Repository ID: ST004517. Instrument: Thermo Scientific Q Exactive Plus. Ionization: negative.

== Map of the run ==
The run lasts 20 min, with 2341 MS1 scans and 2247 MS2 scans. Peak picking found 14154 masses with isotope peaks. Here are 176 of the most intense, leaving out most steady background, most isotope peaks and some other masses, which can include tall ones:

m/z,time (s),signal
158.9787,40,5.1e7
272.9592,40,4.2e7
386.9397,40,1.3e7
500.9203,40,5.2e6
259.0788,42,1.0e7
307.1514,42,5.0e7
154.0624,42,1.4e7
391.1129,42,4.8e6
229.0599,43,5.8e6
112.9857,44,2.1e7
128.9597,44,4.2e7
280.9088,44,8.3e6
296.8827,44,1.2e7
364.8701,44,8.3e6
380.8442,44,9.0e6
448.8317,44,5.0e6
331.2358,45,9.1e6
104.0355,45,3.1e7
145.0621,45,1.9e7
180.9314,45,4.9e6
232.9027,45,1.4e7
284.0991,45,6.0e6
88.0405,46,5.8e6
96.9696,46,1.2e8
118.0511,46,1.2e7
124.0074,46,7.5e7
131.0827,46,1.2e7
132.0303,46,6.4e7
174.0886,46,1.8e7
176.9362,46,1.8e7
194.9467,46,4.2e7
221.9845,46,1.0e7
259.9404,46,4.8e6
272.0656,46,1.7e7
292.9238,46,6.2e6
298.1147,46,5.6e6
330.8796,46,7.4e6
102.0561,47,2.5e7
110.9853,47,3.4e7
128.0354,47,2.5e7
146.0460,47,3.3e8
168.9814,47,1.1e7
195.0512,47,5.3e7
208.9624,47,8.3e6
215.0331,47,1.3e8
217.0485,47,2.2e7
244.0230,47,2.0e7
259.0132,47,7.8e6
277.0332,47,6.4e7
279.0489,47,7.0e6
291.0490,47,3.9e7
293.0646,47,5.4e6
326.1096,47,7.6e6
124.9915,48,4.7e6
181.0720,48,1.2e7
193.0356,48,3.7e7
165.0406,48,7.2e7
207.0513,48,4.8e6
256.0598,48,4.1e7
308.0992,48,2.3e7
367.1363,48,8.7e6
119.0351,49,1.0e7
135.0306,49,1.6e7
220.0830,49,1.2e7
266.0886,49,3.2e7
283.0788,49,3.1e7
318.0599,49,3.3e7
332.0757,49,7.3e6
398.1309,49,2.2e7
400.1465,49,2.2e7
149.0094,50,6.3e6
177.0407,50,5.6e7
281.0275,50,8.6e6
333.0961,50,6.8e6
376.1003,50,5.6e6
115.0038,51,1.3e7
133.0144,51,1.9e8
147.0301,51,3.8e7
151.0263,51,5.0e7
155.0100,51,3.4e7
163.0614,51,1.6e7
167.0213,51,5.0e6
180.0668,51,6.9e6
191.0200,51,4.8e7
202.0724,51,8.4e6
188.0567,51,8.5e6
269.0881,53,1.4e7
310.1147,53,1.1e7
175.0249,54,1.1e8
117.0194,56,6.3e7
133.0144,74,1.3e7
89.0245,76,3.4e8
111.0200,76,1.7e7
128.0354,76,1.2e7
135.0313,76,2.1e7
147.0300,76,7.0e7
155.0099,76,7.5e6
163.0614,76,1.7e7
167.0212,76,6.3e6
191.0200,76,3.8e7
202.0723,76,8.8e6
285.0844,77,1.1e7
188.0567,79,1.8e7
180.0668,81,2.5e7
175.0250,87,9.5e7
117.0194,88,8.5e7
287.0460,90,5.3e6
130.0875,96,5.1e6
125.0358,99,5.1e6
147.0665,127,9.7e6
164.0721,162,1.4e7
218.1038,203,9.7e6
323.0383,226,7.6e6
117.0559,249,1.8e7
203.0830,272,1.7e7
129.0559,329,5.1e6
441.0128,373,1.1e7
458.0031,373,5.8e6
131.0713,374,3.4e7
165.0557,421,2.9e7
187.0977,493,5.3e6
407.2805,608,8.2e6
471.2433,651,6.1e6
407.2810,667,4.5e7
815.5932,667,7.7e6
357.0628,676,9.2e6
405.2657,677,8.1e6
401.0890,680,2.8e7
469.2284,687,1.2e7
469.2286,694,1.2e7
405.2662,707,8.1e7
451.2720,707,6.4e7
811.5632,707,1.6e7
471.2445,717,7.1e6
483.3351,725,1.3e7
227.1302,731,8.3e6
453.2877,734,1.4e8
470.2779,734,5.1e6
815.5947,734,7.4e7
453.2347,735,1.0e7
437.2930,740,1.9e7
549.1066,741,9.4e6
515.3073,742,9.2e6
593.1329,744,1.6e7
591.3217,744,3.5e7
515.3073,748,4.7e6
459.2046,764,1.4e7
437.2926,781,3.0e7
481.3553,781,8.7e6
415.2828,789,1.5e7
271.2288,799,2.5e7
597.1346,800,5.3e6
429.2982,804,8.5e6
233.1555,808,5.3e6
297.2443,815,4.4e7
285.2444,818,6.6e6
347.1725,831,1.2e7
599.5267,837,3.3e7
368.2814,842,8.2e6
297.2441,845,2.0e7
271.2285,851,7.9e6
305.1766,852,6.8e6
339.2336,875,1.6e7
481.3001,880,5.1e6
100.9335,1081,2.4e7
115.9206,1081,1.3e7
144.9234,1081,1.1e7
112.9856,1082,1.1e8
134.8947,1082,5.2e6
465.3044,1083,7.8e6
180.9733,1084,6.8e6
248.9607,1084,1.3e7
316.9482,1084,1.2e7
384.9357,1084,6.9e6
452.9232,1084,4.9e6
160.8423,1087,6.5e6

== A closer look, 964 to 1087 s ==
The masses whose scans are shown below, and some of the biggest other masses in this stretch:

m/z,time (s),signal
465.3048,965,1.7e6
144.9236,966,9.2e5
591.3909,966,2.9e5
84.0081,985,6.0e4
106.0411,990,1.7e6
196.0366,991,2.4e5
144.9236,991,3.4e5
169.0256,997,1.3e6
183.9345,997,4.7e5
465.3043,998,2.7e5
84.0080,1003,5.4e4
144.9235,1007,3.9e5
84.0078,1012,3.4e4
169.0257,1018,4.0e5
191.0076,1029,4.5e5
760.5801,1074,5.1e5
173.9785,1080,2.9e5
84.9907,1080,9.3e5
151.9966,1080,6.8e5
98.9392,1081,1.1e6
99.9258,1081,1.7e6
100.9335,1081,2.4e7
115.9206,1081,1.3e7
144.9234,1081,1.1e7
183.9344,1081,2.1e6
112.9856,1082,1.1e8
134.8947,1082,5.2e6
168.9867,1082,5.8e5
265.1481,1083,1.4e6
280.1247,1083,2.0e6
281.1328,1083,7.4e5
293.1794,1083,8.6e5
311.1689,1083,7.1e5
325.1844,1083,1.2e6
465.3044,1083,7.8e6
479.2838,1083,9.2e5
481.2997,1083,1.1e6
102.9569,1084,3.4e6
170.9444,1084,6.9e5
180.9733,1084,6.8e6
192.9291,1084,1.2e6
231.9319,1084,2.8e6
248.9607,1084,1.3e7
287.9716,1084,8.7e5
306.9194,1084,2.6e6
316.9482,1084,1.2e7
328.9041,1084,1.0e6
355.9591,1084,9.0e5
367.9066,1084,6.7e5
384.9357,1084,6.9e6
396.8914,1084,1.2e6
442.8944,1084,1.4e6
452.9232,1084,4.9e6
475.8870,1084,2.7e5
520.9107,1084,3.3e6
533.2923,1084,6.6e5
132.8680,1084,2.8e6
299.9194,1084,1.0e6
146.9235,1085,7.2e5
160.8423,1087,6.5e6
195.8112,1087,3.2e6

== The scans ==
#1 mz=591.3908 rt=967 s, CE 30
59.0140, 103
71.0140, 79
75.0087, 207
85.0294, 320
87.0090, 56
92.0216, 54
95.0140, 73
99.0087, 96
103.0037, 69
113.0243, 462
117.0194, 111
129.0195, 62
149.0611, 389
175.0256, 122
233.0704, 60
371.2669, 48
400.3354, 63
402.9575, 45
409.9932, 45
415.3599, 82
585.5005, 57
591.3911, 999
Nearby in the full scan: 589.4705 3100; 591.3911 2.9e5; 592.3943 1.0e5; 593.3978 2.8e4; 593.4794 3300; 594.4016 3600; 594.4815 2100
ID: Likely formula C34H56O8 ([M-H]-, ion C34H55O8-). Likely class: Prenol lipids.
Peak formulas, by exact mass:
59.0140: C2H3O2-
71.0140: C3H3O2-
75.0087: C2H3O3-
85.0294: C4H5O2-
87.0090: C3H3O3-
95.0140: C5H3O2-
99.0087: C4H3O3-
103.0037: C3H3O4-
113.0243: C5H5O3-
117.0194: C4H5O4-
129.0195: C5H5O4-
149.0611: C9H9O2-
175.0256: C6H7O6-
400.3354: C27H44O2-•
591.3911: C34H55O8- precursor
Structure candidates for C34H56O8 [M-H]-, most likely first:
0.15 Cc1c(OC2OC(C(=O)O)C(O)C(O)C2O)cc2c(c1C)OC(C)(CCCC(C)CCCC(C)CCCC(C)C)CC2 (in silico)
0.85 not listed

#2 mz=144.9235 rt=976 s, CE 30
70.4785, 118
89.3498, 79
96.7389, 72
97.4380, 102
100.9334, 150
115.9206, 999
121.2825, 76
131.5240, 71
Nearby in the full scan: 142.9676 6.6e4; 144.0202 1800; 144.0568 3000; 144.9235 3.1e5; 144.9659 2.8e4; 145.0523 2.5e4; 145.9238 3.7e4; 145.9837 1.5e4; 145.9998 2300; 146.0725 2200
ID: Reads as inorganic or metal-containing ion.

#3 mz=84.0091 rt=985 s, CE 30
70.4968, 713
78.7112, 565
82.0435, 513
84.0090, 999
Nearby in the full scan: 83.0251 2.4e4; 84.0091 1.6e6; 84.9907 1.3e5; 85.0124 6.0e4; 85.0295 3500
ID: Ion formula probably C3H2NO2-. This scan alone may not settle the call. Some main peaks are unassigned, so the spectrum may be mixed.

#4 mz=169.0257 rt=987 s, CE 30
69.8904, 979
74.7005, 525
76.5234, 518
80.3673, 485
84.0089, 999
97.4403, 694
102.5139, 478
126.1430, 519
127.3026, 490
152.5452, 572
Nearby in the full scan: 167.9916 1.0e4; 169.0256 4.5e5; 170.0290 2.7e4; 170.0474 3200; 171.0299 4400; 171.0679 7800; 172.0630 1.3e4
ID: Ion formula C6H5N2O4-; adduct and structure open. Some main peaks are unassigned, so the spectrum may be mixed.

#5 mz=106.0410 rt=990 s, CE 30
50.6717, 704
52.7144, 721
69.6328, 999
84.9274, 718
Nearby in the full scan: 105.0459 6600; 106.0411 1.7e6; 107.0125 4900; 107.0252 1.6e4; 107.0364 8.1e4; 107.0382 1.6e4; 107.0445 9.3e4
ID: Ion formula probably C5H4N3-. This scan alone may not settle the call. Some main peaks are unassigned, so the spectrum may be mixed.

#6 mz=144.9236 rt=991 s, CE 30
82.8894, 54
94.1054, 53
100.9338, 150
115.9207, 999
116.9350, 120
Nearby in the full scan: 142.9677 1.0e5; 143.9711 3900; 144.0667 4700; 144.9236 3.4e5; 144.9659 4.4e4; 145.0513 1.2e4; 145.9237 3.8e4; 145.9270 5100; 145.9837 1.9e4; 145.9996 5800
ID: Reads as inorganic or metal-containing ion.

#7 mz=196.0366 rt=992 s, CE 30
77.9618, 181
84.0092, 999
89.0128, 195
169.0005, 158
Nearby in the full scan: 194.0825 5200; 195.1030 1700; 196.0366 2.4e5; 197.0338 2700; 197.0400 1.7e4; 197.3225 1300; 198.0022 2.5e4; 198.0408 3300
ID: Likely formula C7H7N3O4 ([M-H]-, ion C7H6N3O4-).
Peak formulas, by exact mass:
84.0092: C3H2NO2- (loss of C4H4N2O2)
Structure candidates for C7H7N3O4 [M-H]-, most likely first:
0.28 4-amino-2,6-dinitrotoluene, Cc1c([N+](=O)[O-])cc(N)cc1[N+](=O)[O-]
0.04 nihydrazone, CC(=O)NN=Cc1ccc([N+](=O)[O-])o1
0.68 not listed

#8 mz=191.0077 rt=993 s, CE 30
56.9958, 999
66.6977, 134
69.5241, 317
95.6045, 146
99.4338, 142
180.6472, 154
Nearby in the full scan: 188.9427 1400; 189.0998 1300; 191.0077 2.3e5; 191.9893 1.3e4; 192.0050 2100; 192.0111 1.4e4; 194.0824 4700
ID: Ion formula probably C6H4N2NaO4-. This ion alone may not settle the call.

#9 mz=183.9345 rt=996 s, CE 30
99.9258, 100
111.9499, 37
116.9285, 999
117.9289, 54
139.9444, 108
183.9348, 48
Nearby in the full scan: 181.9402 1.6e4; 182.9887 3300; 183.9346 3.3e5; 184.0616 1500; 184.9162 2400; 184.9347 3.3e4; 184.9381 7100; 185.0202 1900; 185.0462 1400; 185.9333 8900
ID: Reads as inorganic or metal-containing ion.

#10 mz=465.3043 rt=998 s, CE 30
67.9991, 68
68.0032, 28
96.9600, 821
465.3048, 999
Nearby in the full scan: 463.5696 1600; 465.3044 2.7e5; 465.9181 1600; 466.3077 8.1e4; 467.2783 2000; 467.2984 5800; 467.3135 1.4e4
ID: Likely cholesterol sulfate, CC(C)CCCC(C)C1CCC2C3CC=C4CC(OS(=O)(=O)O)CCC4(C)C3CCC12C or a close isomer (C27H46O4S, [M-H]-). Likely class: Steroids and steroid derivatives.
Peak formulas, by exact mass:
96.9600: HO4S-
465.3048: C27H45O4S- precursor
Structure candidates for C27H46O4S [M-H]-, most likely first:
0.33 cholesterol sulfate, CC(C)CCCC(C)C1CCC2C3CC=C4CC(OS(=O)(=O)O)CCC4(C)C3CCC12C
0.06 CC(CCC(C)(C)C)C1CCC2C3CC=C4CC(OS(=O)(=O)O)CCC4(C)C3CCC12C
0.03 CC(C)CCCC(C)C1CC2C3CC=C4CC(OS(=O)(=O)O)CCC4(C)C3CCC2(C)C1
0.03 CCC(C)CCC(C)C1CCC2C3CC=C4CC(OS(=O)(=O)O)CCC4(C)C3CCC12C (in silico)
0.55 not listed

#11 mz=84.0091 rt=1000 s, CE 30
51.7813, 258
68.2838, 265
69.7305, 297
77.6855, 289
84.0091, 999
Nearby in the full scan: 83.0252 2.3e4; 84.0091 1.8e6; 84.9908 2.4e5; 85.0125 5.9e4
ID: Ion formula C3H2NO2-; adduct and structure open. Possibly formed in the source. Some main peaks are unassigned, so the spectrum may be mixed.

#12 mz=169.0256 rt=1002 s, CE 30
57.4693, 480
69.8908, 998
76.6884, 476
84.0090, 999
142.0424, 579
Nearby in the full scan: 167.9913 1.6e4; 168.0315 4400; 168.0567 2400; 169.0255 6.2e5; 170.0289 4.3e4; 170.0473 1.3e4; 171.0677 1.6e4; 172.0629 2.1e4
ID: Ion formula C6H5N2O4-; adduct and structure open. Some main peaks are unassigned, so the spectrum may be mixed.

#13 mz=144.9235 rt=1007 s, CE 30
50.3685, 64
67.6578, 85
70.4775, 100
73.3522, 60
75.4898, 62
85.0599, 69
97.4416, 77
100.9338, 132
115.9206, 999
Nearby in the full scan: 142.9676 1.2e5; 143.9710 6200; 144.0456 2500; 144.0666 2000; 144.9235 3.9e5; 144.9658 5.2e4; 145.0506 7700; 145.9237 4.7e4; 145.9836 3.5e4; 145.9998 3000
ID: Reads as inorganic or metal-containing ion. This scan alone may not settle the call.

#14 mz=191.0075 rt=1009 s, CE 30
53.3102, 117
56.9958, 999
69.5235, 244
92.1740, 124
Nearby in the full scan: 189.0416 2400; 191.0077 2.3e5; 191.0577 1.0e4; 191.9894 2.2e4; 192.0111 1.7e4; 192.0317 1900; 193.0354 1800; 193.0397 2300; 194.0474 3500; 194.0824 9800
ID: Ion formula probably C6H4N2NaO4-. This ion alone may not settle the call.

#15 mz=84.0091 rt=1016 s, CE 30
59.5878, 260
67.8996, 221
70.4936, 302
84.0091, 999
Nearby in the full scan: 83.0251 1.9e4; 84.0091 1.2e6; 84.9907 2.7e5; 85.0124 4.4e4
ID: Ion formula probably C3H2NO2-. This scan alone may not settle the call.

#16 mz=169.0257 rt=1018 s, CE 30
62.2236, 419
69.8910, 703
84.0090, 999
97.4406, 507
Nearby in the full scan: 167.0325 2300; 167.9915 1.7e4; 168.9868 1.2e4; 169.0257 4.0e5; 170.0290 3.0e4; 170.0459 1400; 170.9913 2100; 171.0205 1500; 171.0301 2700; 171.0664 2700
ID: Ion formula C6H5N2O4-; adduct and structure open. Some main peaks are unassigned, so the spectrum may be mixed.

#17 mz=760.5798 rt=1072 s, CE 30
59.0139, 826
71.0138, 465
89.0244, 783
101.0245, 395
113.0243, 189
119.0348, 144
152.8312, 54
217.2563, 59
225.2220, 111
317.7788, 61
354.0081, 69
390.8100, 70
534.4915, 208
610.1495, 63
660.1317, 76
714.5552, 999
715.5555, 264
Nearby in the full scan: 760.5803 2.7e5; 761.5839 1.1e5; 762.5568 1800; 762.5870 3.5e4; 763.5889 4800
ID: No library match. No formula scored well.

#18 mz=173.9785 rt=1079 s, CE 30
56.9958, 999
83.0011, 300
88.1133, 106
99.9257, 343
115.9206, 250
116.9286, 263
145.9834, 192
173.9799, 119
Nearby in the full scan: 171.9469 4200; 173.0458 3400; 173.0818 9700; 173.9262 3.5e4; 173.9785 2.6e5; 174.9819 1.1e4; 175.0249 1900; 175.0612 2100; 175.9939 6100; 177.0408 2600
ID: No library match. No formula scored well. Precursor loses CO to 145.9834.

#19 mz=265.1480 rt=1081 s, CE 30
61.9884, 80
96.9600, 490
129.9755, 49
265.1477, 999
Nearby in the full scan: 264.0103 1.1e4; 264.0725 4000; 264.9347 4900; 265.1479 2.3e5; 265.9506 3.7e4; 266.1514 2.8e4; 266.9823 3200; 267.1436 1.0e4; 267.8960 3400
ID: Ion formula C12H25O4S-; adduct and structure open. Likely class: Organic sulfuric acids and derivatives.
Peak formulas, by exact mass:
96.9600: HO4S- (loss of C12H24)
265.1477: C12H25O4S- precursor

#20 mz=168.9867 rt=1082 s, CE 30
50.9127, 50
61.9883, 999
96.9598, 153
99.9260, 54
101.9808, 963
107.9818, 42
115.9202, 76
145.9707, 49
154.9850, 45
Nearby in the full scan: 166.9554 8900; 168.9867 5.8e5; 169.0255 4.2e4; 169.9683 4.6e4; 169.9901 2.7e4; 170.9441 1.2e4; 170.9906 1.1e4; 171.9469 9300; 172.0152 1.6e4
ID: Reads as inorganic or metal-containing ion.

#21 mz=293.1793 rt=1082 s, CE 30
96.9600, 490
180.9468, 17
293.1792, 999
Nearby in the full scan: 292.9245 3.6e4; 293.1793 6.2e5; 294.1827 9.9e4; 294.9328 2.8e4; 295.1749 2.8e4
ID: Likely formula C14H30O4S ([M-H]-, ion C14H29O4S-). Likely class: Organic sulfuric acids and derivatives.
Peak formulas, by exact mass:
96.9600: HO4S- (loss of C14H28)
293.1792: C14H29O4S- precursor

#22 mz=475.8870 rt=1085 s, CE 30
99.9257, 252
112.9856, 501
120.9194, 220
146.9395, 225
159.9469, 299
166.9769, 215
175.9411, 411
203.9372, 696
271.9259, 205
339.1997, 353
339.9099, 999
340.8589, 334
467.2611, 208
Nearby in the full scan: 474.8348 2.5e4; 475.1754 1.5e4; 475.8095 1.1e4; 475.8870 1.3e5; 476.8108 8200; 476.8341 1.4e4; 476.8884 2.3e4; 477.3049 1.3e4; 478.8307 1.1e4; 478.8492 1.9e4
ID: Reads as inorganic or metal-containing ion.

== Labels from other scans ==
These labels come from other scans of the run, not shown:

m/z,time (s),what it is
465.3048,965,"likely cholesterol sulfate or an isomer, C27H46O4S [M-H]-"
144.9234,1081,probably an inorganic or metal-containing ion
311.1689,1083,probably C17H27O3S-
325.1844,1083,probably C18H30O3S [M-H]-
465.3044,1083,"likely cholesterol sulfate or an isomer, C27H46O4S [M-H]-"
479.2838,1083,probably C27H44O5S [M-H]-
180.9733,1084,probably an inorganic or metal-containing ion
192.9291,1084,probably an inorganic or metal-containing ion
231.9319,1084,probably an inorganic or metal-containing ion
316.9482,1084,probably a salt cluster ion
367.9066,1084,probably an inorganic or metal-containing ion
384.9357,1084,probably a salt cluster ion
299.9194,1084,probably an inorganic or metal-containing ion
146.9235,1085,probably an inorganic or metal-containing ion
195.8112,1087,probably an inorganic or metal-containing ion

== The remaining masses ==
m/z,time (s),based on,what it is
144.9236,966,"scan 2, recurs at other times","probably an inorganic or metal-containing ion (perhaps background, or a peak's tail)"
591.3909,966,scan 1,probably C34H56O8 [M-H]-
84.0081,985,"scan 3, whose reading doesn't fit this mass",unknown
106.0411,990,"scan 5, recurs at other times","tentatively C5H4N3- (the spectrum may be mixed) (perhaps background, or a peak's tail)"
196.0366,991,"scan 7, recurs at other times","probably C7H7N3O4 [M-H]- (perhaps background, or a peak's tail)"
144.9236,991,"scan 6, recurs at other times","probably an inorganic or metal-containing ion (perhaps background, or a peak's tail)"
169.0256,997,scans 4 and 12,probably C6H5N2O4- (the spectrum may be mixed)
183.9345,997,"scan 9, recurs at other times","probably an inorganic or metal-containing ion (perhaps background, or a peak's tail)"
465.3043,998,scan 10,"likely cholesterol sulfate or an isomer, C27H46O4S [M-H]-"
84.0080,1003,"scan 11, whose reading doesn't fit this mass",unknown
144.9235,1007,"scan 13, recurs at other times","probably an inorganic or metal-containing ion (perhaps background, or a peak's tail)"
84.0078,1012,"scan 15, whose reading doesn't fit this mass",unknown
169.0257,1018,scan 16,probably C6H5N2O4- (the spectrum may be mixed)
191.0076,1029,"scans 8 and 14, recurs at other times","tentatively C6H4N2NaO4- (perhaps background, or a peak's tail)"
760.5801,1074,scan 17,unknown
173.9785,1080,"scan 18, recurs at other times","unknown (perhaps background, or a peak's tail)"
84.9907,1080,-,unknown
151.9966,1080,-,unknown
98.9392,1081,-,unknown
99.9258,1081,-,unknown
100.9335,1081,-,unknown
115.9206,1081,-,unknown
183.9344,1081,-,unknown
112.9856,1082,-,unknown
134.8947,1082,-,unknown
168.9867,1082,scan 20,probably an inorganic or metal-containing ion
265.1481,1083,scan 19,C12H25O4S-
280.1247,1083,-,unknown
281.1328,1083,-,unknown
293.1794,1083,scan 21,probably C14H30O4S [M-H]-
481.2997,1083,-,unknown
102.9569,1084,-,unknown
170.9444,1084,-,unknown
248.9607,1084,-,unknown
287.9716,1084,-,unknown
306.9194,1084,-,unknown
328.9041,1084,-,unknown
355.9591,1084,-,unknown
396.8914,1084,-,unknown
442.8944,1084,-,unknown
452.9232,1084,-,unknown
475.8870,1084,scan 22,probably an inorganic or metal-containing ion
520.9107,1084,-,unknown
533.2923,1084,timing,probably [M-H+HCOONa]- of the molecule that gives 465.3044 (likely cholesterol sulfate or an isomer)
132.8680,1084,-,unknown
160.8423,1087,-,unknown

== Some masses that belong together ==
- At 1083 s, 2 masses probably come from one molecule, likely cholesterol sulfate or an isomer (C27H46O4S): 465.3044 [M-H]- and 533.2923 [M-H+HCOONa]-.